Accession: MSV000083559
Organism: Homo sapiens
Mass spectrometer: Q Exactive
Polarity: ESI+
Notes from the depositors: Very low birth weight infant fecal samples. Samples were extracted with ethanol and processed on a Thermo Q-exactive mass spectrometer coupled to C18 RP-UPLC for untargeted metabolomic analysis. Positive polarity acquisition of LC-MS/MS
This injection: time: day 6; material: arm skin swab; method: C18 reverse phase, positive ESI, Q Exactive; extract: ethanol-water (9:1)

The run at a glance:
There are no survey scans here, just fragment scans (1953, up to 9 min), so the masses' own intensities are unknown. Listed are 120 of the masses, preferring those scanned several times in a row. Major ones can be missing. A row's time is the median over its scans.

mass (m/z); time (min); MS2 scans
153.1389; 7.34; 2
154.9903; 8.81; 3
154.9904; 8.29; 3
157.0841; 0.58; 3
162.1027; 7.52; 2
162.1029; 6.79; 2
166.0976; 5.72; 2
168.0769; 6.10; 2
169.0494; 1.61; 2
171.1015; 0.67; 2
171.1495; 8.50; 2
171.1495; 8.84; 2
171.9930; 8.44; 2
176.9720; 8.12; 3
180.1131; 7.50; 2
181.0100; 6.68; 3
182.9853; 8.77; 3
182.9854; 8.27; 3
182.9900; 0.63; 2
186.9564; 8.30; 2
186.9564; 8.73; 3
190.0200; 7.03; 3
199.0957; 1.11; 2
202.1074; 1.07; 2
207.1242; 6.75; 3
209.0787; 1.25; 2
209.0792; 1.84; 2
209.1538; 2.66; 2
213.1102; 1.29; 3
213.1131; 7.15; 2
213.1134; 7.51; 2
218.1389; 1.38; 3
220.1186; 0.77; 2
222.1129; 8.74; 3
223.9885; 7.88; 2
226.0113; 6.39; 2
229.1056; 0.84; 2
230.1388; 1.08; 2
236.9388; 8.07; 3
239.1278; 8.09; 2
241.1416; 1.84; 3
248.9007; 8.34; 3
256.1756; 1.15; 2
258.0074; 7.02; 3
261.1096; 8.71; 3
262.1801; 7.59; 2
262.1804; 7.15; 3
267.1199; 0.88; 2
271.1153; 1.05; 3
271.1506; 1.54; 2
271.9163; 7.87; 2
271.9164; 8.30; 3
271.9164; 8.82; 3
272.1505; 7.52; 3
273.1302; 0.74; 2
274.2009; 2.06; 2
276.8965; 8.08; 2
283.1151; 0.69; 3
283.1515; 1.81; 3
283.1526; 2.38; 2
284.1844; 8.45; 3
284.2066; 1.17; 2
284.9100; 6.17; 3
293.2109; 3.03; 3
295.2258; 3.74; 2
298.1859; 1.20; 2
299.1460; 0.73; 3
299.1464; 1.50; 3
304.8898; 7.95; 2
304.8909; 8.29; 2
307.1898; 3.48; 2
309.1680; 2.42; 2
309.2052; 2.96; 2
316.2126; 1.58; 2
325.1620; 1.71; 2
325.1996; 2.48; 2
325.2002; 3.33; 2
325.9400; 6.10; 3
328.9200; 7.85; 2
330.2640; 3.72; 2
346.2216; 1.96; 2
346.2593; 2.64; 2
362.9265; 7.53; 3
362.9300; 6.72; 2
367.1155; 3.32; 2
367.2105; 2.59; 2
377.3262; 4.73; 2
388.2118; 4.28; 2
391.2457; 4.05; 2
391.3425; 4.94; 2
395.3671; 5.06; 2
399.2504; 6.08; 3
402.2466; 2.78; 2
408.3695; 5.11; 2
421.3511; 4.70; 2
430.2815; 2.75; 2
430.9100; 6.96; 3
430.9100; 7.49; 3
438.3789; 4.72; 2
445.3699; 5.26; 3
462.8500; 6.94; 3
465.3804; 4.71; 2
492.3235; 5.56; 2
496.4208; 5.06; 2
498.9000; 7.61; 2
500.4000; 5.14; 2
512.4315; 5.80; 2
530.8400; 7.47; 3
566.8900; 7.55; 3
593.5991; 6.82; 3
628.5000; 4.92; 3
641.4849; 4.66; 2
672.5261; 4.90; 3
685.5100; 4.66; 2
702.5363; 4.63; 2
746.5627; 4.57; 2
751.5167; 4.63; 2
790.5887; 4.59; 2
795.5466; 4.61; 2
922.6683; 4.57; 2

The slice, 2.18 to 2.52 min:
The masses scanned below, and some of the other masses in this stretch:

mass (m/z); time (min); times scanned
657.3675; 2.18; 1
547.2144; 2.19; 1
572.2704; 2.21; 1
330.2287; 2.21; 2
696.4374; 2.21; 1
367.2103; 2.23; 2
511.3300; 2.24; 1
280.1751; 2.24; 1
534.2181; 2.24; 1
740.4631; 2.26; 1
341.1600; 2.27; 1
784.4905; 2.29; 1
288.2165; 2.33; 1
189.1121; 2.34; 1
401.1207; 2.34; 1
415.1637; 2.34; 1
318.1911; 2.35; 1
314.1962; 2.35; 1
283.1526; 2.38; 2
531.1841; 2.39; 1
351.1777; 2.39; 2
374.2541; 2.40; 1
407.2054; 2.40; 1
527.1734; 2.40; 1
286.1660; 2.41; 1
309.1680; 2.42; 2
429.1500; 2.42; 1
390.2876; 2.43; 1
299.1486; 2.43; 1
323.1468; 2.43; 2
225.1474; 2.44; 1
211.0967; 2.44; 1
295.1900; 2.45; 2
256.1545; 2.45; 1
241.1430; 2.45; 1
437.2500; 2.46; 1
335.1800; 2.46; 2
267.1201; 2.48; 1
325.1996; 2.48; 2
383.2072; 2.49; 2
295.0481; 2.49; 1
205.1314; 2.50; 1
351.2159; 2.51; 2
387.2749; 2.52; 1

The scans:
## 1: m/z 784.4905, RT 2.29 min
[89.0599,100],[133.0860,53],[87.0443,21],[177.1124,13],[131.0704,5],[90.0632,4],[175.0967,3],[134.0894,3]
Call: Likely HO-PEG17-OH, OCCOCCOCCOCCOCCOCCOCCOCCOCCOCCOCCOCCOCCOCCOCCOCCOCCO (C34H70O18, [M+NH4]+). Estimated probability 0.87.
Peak formulas, by exact mass:
- 177.1124: C8H17O4+ (*CCOCCOCCOCCO)
- 133.0860: C6H13O3+ (*CCOCCOCCO)
- 131.0704: C6H11O3+
- 89.0599: C4H9O2+ (*CCOCCO)
- 87.0443: C4H7O2+
Possible structures for C34H70O18 [M+NH4]+ (probability):
- HO-PEG17-OH, OCCOCCOCCOCCOCCOCCOCCOCCOCCOCCOCCOCCOCCOCCOCCOCCOCCO (87%)
- other (13%)

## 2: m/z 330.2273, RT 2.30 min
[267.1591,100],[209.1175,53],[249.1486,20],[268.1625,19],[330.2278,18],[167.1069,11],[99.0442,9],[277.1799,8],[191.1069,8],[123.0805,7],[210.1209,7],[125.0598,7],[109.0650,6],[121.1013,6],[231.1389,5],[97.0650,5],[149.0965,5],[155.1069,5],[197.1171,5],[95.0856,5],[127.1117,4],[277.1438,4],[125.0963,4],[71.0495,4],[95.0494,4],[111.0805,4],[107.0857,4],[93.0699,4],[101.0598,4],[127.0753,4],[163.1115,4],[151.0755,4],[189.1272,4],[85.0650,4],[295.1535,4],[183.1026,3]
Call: Ion C17H32NO5+, likely [M+NH4]+ of C17H28O5; structure open. Estimated probability 0.84.
Peak formulas, by exact mass:
- 330.2278: C17H32NO5+ (precursor)
- 277.1799: C17H25O3+ loss of 2 H2O + NH3
- 267.1591: C15H23O4+
- 249.1486: C15H21O3+
- 231.1389: C15H19O2+
- 197.1171: C11H17O3+ loss of C6H15NO2
- 167.1069: C10H15O2+ loss of C7H17NO3
- 155.1069: C9H15O2+ loss of C8H17NO3
- 149.0965: C10H13O+
- 127.1117: C8H15O+
- 125.0963: C8H13O+
- 125.0598: C7H9O2+
- 123.0805: C8H11O+
- 121.1013: C9H13+
- 111.0805: C7H11O+
- 109.0650: C7H9O+
- 107.0857: C8H11+
- 99.0442: C5H7O2+
- 97.0650: C6H9O+
- 95.0856: C7H11+
- 95.0494: C6H7O+
- 93.0699: C7H9+
- 71.0495: C4H7O+
Possible structures for C17H28O5 [M+NH4]+ (probability):
- Arteether, CCOC1OC2OC3(C)CCC4C(C)CCC(C1C)C24OO3 (23%)
- other (77%)

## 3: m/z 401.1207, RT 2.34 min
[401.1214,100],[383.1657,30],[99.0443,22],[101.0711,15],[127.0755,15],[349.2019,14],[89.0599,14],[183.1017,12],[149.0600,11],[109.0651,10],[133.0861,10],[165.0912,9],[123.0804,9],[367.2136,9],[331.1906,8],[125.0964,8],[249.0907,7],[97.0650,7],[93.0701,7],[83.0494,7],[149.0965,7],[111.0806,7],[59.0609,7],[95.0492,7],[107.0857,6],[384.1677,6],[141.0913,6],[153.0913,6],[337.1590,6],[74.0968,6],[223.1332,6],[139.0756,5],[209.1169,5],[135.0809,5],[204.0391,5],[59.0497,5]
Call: Ion C19H22NaO8+, likely [M+Na]+ of C19H22O8; structure open. This scan alone may not settle the call. Estimated probability 0.84.
Peak formulas, by exact mass:
- 401.1214: C19H22NaO8+ (precursor)
- 249.0907: C17H13O2+
- 223.1332: C13H19O3+ loss of C6H3NaO5
- 209.1169: C12H17O3+ loss of C7H5NaO5
- 204.0391: C9H9NaO4+•
- 183.1017: C10H15O3+
- 165.0912: C10H13O2+
- 153.0913: C9H13O2+
- 149.0965: C10H13O+
- 149.0600: C9H9O2+
- 141.0913: C8H13O2+
- 139.0756: C8H11O2+
- 135.0809: C9H11O+
- 133.0861: C6H13O3+
- 127.0755: C7H11O2+
- 125.0964: C8H13O+
- 123.0804: C8H11O+
- 111.0806: C7H11O+
- 109.0651: C7H9O+
- 107.0857: C8H11+
- 99.0443: C5H7O2+
- 97.0650: C6H9O+
- 95.0492: C6H7O+
- 93.0701: C7H9+
- 89.0599: C4H9O2+
- 83.0494: C5H7O+
- 59.0497: C3H7O+

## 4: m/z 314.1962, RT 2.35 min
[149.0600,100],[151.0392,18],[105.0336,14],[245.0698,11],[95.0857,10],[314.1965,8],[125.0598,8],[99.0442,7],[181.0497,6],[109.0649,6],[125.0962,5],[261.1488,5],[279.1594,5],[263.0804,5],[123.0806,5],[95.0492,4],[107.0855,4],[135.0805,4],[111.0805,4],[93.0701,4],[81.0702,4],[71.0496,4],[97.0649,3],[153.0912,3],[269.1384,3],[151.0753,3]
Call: Ion formula probably C16H28NO5+. Estimated probability 0.69.
Peak formulas, by exact mass:
- 314.1965: C16H28NO5+ (precursor)
- 279.1594: C16H23O4+ loss of H2O + NH3
- 261.1488: C16H21O3+ loss of 2 H2O + NH3
- 151.0392: C8H7O3+
- 149.0600: C9H9O2+
- 135.0805: C9H11O+ loss of C7H17NO4
- 125.0962: C8H13O+ loss of C8H15NO4
- 125.0598: C7H9O2+ loss of C9H19NO3
- 123.0806: C8H11O+ loss of C8H17NO4
- 109.0649: C7H9O+
- 107.0855: C8H11+
- 105.0336: C7H5O+
- 99.0442: C5H7O2+
- 95.0857: C7H11+
- 95.0492: C6H7O+

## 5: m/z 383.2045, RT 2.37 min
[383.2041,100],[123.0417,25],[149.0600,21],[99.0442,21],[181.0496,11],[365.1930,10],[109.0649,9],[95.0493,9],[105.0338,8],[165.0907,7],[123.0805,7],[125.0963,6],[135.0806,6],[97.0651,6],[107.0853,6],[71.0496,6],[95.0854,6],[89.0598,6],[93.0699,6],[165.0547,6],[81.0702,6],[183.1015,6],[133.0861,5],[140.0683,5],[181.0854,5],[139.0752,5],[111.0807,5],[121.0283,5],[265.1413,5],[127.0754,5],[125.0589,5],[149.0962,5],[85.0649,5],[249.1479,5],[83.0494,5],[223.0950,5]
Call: Ion formula probably C20H31O7+. This scan alone may not settle the call. Estimated probability 0.69.
Peak formulas, by exact mass:
- 383.2041: C20H31O7+ (precursor)
- 249.1479: C15H21O3+ loss of C5H10O4
- 183.1015: C10H15O3+
- 181.0854: C10H13O3+
- 181.0496: C9H9O4+
- 165.0907: C10H13O2+
- 165.0547: C9H9O3+
- 149.0962: C10H13O+
- 149.0600: C9H9O2+
- 139.0752: C8H11O2+
- 135.0806: C9H11O+
- 133.0861: C6H13O3+
- 127.0754: C7H11O2+
- 125.0963: C8H13O+
- 125.0589: C7H9O2+
- 123.0805: C8H11O+
- 121.0283: C7H5O2+
- 111.0807: C7H11O+
- 109.0649: C7H9O+
- 107.0853: C8H11+
- 105.0338: C7H5O+
- 99.0442: C5H7O2+
- 97.0651: C6H9O+
- 95.0854: C7H11+
- 95.0493: C6H7O+
- 93.0699: C7H9+
- 89.0598: C4H9O2+
- 85.0649: C5H9O+
- 83.0494: C5H7O+
- 81.0702: C6H9+
- 71.0496: C4H7O+

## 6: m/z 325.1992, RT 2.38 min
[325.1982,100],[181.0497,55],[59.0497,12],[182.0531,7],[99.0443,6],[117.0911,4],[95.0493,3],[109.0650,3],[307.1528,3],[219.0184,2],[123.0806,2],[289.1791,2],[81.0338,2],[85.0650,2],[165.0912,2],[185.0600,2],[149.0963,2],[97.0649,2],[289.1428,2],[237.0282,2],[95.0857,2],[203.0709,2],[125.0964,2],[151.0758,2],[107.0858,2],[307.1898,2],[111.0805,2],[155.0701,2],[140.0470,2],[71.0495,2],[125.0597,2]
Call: Formula candidates: C18H29O5+, score 0.63. If C18H29O5+: peaks explained: 289.1791 C18H25O3+, 181.0497 C9H9O4+, 165.0912 C10H13O2+, 123.0806 C8H11O+, 117.0911 C6H13O2+, 109.0650 C7H9O+, 99.0443 C5H7O2+, 95.0493 C6H7O+, 85.0650 C5H9O+, 81.0338 C5H5O+, 59.0497 C3H7O+.

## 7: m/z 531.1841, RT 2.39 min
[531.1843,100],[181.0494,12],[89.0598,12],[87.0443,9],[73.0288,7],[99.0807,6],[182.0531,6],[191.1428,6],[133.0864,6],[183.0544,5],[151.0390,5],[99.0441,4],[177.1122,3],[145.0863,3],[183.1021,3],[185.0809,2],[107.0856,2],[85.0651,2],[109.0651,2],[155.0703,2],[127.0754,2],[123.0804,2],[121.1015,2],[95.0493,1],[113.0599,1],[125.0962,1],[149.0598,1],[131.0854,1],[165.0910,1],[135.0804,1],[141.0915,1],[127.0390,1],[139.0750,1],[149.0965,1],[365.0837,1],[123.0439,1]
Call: Ion formula probably C25H32NaO11+. Estimated probability 0.63.
Peak formulas, by exact mass:
- 531.1843: C25H32NaO11+ (precursor)
- 365.0837: C15H18NaO9+ loss of C10H14O2
- 191.1428: C13H19O+
- 185.0809: C9H13O4+
- 183.1021: C10H15O3+
- 181.0494: C9H9O4+
- 177.1122: C8H17O4+
- 165.0910: C10H13O2+
- 155.0703: C8H11O3+
- 151.0390: C8H7O3+
- 149.0965: C10H13O+
- 149.0598: C9H9O2+
- 145.0863: C7H13O3+
- 141.0915: C8H13O2+
- 139.0750: C8H11O2+
- 135.0804: C9H11O+
- 133.0864: C6H13O3+
- 131.0854: C10H11+
- 127.0754: C7H11O2+
- 127.0390: C6H7O3+
- 125.0962: C8H13O+
- 123.0804: C8H11O+
- 123.0439: C7H7O2+
- 121.1015: C9H13+
- 113.0599: C6H9O2+
- 109.0651: C7H9O+
- 107.0856: C8H11+
- 99.0807: C6H11O+
- 99.0441: C5H7O2+
- 95.0493: C6H7O+
- 89.0598: C4H9O2+
- 87.0443: C4H7O2+
- 85.0651: C5H9O+
- 73.0288: C3H5O2+

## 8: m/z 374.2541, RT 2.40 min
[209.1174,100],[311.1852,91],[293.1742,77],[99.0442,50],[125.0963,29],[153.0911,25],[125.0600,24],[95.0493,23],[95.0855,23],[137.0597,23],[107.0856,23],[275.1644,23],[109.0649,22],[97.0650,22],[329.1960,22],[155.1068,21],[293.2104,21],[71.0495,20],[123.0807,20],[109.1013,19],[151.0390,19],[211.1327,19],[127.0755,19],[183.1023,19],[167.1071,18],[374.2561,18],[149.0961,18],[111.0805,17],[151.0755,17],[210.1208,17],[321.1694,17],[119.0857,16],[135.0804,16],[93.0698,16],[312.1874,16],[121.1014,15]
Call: Ion C19H36NO6+, likely [M+NH4]+ of C19H32O6; structure open. Estimated probability 0.86.
Peak formulas, by exact mass:
- 374.2561: C19H36NO6+ (precursor)
- 329.1960: C17H29O6+ loss of C2H7N
- 311.1852: C17H27O5+
- 293.2104: C18H29O3+
- 293.1742: C17H25O4+
- 275.1644: C17H23O3+
- 211.1327: C12H19O3+ loss of C7H17NO3
- 183.1023: C10H15O3+ loss of C9H21NO3
- 167.1071: C10H15O2+
- 155.1068: C9H15O2+
- 153.0911: C9H13O2+
- 151.0755: C9H11O2+
- 151.0390: C8H7O3+
- 149.0961: C10H13O+
- 137.0597: C8H9O2+
- 135.0804: C9H11O+
- 127.0755: C7H11O2+
- 125.0963: C8H13O+
- 125.0600: C7H9O2+
- 123.0807: C8H11O+
- 121.1014: C9H13+
- 119.0857: C9H11+
- 111.0805: C7H11O+
- 109.1013: C8H13+
- 109.0649: C7H9O+
- 107.0856: C8H11+
- 99.0442: C5H7O2+
- 97.0650: C6H9O+
- 95.0855: C7H11+
- 95.0493: C6H7O+
- 93.0698: C7H9+
- 71.0495: C4H7O+

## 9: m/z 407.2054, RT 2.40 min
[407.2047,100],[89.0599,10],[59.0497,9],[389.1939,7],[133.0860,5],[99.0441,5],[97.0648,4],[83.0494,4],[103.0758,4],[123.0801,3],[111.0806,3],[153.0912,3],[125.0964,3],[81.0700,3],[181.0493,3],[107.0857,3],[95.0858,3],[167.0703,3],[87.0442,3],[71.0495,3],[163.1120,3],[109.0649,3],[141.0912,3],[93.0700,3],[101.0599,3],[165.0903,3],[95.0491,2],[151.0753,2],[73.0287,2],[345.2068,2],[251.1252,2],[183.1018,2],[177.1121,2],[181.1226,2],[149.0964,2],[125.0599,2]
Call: Ion C20H32NaO7+, likely [M+Na]+ of C20H32O7; structure open. Estimated probability 0.81.
Peak formulas, by exact mass:
- 407.2047: C20H32NaO7+ (precursor)
- 389.1939: C20H30NaO6+ loss of H2O
- 251.1252: C12H20NaO4+ loss of C8H12O3
- 183.1018: C10H15O3+
- 181.1226: C11H17O2+
- 181.0493: C9H9O4+
- 177.1121: C8H17O4+
- 167.0703: C9H11O3+
- 165.0903: C10H13O2+
- 163.1120: C11H15O+
- 153.0912: C9H13O2+
- 151.0753: C9H11O2+
- 149.0964: C10H13O+
- 141.0912: C8H13O2+
- 133.0860: C6H13O3+
- 125.0964: C8H13O+
- 125.0599: C7H9O2+
- 123.0801: C8H11O+
- 111.0806: C7H11O+
- 109.0649: C7H9O+
- 107.0857: C8H11+
- 103.0758: C5H11O2+
- 101.0599: C5H9O2+
- 99.0441: C5H7O2+
- 97.0648: C6H9O+
- 95.0858: C7H11+
- 95.0491: C6H7O+
- 93.0700: C7H9+
- 89.0599: C4H9O2+
- 87.0442: C4H7O2+
- 83.0494: C5H7O+
- 81.0700: C6H9+
- 73.0287: C3H5O2+
- 71.0495: C4H7O+
- 59.0497: C3H7O+

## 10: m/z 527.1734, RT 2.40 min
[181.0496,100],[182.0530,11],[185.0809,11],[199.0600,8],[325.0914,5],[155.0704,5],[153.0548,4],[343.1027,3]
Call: Tentatively COc1cc(C(=O)OCC2OC(Oc3cc(OC)c(OC)c(OC)c3)C(O)C(O)C2O)cc(OC)c1O or a related isomer (C24H30O13, [M+H]+). Estimated probability 0.53.
Peak formulas, by exact mass:
- 325.0914: C15H17O8+
- 199.0600: C9H11O5+
- 185.0809: C9H13O4+
- 181.0496: C9H9O4+
- 155.0704: C8H11O3+
- 153.0548: C8H9O3+
Possible structures for C24H30O13 [M+H]+ (probability):
- COc1cc(C(=O)OCC2OC(Oc3cc(OC)c(OC)c(OC)c3)C(O)C(O)C2O)cc(OC)c1O (12%)
- COc1cc(OC)c(OC2OC(COC(=O)c3cc(OC)c(O)c(OC)c3)C(O)C(O)C2O)c(OC)c1 (in silico) (4%)
- other (84%)

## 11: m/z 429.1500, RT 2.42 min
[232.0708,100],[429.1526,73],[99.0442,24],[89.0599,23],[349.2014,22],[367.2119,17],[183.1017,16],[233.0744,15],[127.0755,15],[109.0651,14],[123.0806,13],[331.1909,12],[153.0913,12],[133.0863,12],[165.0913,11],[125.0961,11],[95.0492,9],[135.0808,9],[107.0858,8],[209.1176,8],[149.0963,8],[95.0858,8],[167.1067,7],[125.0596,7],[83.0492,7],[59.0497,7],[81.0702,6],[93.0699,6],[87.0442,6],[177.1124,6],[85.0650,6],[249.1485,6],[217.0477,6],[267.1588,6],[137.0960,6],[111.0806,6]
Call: Ion C21H26NaO8+, likely [M+Na]+ of C21H26O8; structure open. This scan alone may not settle the call. Estimated probability 0.83.
Peak formulas, by exact mass:
- 429.1526: C21H26NaO8+ (precursor)
- 267.1588: C15H23O4+ loss of C6H3NaO4
- 249.1485: C15H21O3+ loss of C6H5NaO5
- 232.0708: C11H13NaO4+•
- 217.0477: C10H10NaO4+
- 209.1176: C12H17O3+
- 183.1017: C10H15O3+
- 177.1124: C8H17O4+
- 167.1067: C10H15O2+
- 165.0913: C10H13O2+
- 153.0913: C9H13O2+
- 149.0963: C10H13O+
- 137.0960: C9H13O+
- 135.0808: C9H11O+
- 133.0863: C6H13O3+
- 127.0755: C7H11O2+
- 125.0961: C8H13O+
- 125.0596: C7H9O2+
- 123.0806: C8H11O+
- 111.0806: C7H11O+
- 109.0651: C7H9O+
- 107.0858: C8H11+
- 99.0442: C5H7O2+
- 95.0858: C7H11+
- 95.0492: C6H7O+
- 93.0699: C7H9+
- 89.0599: C4H9O2+
- 87.0442: C4H7O2+
- 85.0650: C5H9O+
- 83.0492: C5H7O+
- 81.0702: C6H9+
- 59.0497: C3H7O+
Possible structures for C21H26O8 [M+Na]+ (probability):
- COc1cc(C(O)C(CO)Oc2c(OC)cc(C=CCO)cc2OC)ccc1O (13%)
- other (87%)

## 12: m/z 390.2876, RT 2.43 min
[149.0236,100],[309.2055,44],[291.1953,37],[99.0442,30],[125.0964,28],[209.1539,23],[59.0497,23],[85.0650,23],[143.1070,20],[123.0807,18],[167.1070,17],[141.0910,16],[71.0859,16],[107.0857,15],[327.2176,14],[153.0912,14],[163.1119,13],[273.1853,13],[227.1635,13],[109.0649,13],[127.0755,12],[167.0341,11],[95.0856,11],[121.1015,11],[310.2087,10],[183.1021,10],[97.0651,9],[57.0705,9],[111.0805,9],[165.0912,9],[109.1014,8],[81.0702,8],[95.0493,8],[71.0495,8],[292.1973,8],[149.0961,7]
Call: Ion formula probably C20H40NO6+. This scan alone may not settle the call. Estimated probability 0.85.
Peak formulas, by exact mass:
- 327.2176: C18H31O5+
- 309.2055: C18H29O4+
- 291.1953: C18H27O3+
- 273.1853: C18H25O2+
- 227.1635: C13H23O3+ loss of C7H17NO3
- 209.1539: C13H21O2+
- 183.1021: C10H15O3+
- 167.1070: C10H15O2+
- 167.0341: C8H7O4+
- 165.0912: C10H13O2+
- 163.1119: C11H15O+
- 153.0912: C9H13O2+
- 149.0961: C10H13O+
- 149.0236: C8H5O3+
- 143.1070: C8H15O2+
- 141.0910: C8H13O2+
- 127.0755: C7H11O2+
- 125.0964: C8H13O+
- 123.0807: C8H11O+
- 121.1015: C9H13+
- 111.0805: C7H11O+
- 109.1014: C8H13+
- 109.0649: C7H9O+
- 107.0857: C8H11+
- 99.0442: C5H7O2+
- 97.0651: C6H9O+
- 95.0856: C7H11+
- 95.0493: C6H7O+
- 85.0650: C5H9O+
- 81.0702: C6H9+
- 71.0859: C5H11+
- 71.0495: C4H7O+
- 59.0497: C3H7O+
- 57.0705: C4H9+

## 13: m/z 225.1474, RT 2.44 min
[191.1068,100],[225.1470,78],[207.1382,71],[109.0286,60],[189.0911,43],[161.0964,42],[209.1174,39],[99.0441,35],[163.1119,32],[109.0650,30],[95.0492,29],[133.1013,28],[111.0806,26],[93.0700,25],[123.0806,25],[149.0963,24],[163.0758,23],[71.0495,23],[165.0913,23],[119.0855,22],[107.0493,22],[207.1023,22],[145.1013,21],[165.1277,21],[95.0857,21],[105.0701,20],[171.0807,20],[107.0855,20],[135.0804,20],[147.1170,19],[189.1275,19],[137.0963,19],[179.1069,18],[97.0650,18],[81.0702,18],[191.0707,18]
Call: Ion formula probably C13H21O3+. Estimated probability 0.63.
Peak formulas, by exact mass:
- 225.1470: C13H21O3+ (precursor)
- 209.1174: C12H17O3+ loss of CH4
- 207.1382: C13H19O2+ loss of H2O
- 191.1068: C12H15O2+
- 189.1275: C13H17O+ loss of 2 H2O
- 179.1069: C11H15O2+ loss of C2H6O
- 165.1277: C11H17O+ loss of C2H4O2
- 165.0913: C10H13O2+ loss of C3H8O
- 163.1119: C11H15O+ loss of C2H6O2
- 163.0758: C10H11O2+
- 161.0964: C11H13O+
- 149.0963: C10H13O+ loss of C3H8O2
- 147.1170: C11H15+ loss of C2H6O3
- 145.1013: C11H13+
- 137.0963: C9H13O+ loss of C4H8O2
- 135.0804: C9H11O+ loss of C4H10O2
- 133.1013: C10H13+ loss of C3H8O3
- 123.0806: C8H11O+ loss of C5H10O2
- 119.0855: C9H11+ loss of C4H10O3
- 111.0806: C7H11O+ loss of C6H10O2
- 109.0650: C7H9O+ loss of C6H12O2
- 109.0286: C6H5O2+ loss of C7H16O
- 107.0855: C8H11+ loss of C5H10O3
- 107.0493: C7H7O+ loss of C6H14O2
- 105.0701: C8H9+ loss of C5H12O3
- 99.0441: C5H7O2+ loss of C8H14O
- 97.0650: C6H9O+ loss of C7H12O2
- 95.0857: C7H11+ loss of C6H10O3
- 95.0492: C6H7O+ loss of C7H14O2
- 93.0700: C7H9+ loss of C6H12O3
- 81.0702: C6H9+ loss of C7H12O3
- 71.0495: C4H7O+ loss of C9H14O2

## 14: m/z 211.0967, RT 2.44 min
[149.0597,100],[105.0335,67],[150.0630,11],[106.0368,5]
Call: Tentatively 2-(2-Hydroxyethoxy)ethyl benzoate, O=C(OCCOCCO)c1ccccc1 or a related isomer (C11H14O4, [M+H]+). Estimated probability 0.52. Class: Benzene and substituted derivatives.
Peak formulas, by exact mass:
- 149.0597: C9H9O2+ loss of C2H6O2
- 105.0335: C7H5O+ loss of C4H10O3
Possible structures for C11H14O4 [M+H]+ (probability):
- 2-(2-Hydroxyethoxy)ethyl benzoate, O=C(OCCOCCO)c1ccccc1 (44%)
- other (56%)

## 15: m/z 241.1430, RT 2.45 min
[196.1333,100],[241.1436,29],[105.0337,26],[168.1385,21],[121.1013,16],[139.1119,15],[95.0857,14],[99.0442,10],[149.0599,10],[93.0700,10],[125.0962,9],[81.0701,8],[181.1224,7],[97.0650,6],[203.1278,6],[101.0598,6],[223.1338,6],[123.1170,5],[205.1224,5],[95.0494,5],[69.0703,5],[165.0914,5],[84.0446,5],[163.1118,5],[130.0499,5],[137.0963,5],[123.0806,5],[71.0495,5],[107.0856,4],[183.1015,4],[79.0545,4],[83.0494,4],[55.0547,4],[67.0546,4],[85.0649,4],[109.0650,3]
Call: Ion formula probably C13H21O4+. Some main peaks are unassigned, so the spectrum may be mixed.

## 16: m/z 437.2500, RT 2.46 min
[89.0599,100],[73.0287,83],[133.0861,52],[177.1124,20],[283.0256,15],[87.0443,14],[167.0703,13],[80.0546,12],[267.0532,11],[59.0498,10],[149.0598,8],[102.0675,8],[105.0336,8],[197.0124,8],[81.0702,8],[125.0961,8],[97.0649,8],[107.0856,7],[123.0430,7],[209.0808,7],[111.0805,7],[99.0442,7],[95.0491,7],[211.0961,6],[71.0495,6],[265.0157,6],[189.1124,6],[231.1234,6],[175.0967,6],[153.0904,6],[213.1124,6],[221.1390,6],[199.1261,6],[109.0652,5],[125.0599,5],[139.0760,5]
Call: Small ions: 109.0652 C7H9O+, 107.0856 C8H11+, 89.0599 C4H9O2+, 87.0443 C4H7O2+, 81.0702 C6H9+, 73.0287 C3H5O2+, 59.0498 C3H7O+.

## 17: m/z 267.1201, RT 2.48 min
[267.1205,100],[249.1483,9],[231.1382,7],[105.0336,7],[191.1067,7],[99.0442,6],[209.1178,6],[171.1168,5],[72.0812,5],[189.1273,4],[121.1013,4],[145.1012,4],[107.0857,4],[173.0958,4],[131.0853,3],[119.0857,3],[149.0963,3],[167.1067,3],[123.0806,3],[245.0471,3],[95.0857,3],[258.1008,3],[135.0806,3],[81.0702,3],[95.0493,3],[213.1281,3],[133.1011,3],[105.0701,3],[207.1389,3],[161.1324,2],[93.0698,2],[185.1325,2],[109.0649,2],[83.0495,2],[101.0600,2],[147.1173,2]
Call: Small ions: 131.0853 C10H11+, 121.1013 C9H13+, 107.0857 C8H11+, 105.0701 C8H9+, 95.0857 C7H11+, 93.0698 C7H9+, 81.0702 C6H9+, 72.0812 C4H10N+.

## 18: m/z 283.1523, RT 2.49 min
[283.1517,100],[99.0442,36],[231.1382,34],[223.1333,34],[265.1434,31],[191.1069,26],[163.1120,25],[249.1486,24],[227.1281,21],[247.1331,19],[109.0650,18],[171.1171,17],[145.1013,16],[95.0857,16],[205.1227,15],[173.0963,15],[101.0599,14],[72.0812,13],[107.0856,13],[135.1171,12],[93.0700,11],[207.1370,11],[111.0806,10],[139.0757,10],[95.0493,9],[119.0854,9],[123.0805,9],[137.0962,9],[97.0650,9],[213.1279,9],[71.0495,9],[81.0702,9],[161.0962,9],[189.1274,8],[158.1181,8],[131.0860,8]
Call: Small ions: 171.1171 C13H15+, 158.1181 C8H16NO2+, 145.1013 C11H13+, 135.1171 C10H15+, 131.0860 C10H11+, 119.0854 C9H11+, 107.0856 C8H11+, 95.0857 C7H11+, 93.0700 C7H9+, 81.0702 C6H9+, 72.0812 C4H10N+, 71.0495 C4H7O+.

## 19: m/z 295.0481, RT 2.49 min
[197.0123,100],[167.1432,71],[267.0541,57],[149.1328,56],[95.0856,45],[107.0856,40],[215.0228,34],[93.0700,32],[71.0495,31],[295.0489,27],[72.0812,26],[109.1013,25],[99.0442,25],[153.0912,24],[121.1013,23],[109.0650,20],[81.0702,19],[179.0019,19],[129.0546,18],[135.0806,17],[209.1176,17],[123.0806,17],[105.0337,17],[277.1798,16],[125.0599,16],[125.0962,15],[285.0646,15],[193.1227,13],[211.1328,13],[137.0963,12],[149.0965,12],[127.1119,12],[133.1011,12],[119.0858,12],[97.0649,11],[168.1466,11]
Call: Losses from the precursor: CO to 267.0541. Small ions: 119.0858 C9H11+, 109.1013 C8H13+, 107.0856 C8H11+, 95.0856 C7H11+, 93.0700 C7H9+, 81.0702 C6H9+, 72.0812 C4H10N+.

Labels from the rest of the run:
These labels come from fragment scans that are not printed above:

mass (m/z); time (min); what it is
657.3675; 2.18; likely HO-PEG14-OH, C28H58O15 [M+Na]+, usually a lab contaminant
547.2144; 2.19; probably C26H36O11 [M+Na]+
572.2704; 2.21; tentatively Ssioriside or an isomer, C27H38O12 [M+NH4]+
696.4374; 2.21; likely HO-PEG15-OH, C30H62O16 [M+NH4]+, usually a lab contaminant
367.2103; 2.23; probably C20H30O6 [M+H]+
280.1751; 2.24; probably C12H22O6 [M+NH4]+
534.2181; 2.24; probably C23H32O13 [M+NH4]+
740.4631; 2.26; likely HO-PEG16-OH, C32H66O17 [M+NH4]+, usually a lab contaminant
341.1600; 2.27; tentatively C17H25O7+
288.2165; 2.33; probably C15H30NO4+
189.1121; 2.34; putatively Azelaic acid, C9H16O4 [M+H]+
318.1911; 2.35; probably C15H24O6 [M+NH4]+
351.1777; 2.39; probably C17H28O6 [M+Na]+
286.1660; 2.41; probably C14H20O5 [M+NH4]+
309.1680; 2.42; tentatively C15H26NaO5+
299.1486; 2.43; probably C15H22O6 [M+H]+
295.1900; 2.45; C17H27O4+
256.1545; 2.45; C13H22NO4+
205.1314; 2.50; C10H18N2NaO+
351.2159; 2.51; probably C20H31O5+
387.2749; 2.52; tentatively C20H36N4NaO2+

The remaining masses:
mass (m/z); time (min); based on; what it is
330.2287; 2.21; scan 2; probably C17H28O5 [M+NH4]+
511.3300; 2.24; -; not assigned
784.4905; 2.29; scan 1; likely HO-PEG17-OH, C34H70O18 [M+NH4]+, usually a lab contaminant
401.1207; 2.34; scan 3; probably C19H22O8 [M+Na]+
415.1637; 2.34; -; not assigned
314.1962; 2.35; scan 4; tentatively C16H28NO5+
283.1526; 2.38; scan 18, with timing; probably [M+H-H2O]+ of the molecule that gives 318.1911 (C15H24O6)
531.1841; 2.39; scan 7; tentatively C25H32NaO11+
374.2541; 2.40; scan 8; probably C19H32O6 [M+NH4]+
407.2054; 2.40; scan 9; probably C20H32O7 [M+Na]+
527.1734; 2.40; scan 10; tentatively COc1cc(C(=O)OCC2OC(Oc3cc(OC)c(OC)c(OC)c3)C(O)C(O)C2O)cc(OC)c1O or an isomer, C24H30O13 [M+H]+
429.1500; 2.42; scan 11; probably C21H26O8 [M+Na]+
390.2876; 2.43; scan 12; tentatively C20H40NO6+
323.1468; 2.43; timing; probably [M+Na]+ of the molecule that gives 318.1911 (C15H24O6)
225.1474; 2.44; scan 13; tentatively C13H21O3+
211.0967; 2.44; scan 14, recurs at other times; tentatively 2-(2-Hydroxyethoxy)ethyl benzoate or an isomer, C11H14O4 [M+H]+, usually a lab contaminant (perhaps background, or a peak's tail)
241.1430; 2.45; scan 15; tentatively C13H21O4+ (the spectrum may be mixed)
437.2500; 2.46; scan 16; not assigned
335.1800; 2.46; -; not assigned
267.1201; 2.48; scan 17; not assigned
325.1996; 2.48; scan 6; not assigned
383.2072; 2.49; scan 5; tentatively C20H31O7+
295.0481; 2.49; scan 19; not assigned

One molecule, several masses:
- At 2.35 min, 3 masses probably come from one molecule, C15H24O6: 318.1911 [M+NH4]+, 323.1468 [M+Na]+ and 283.1526 [M+H-H2O]+.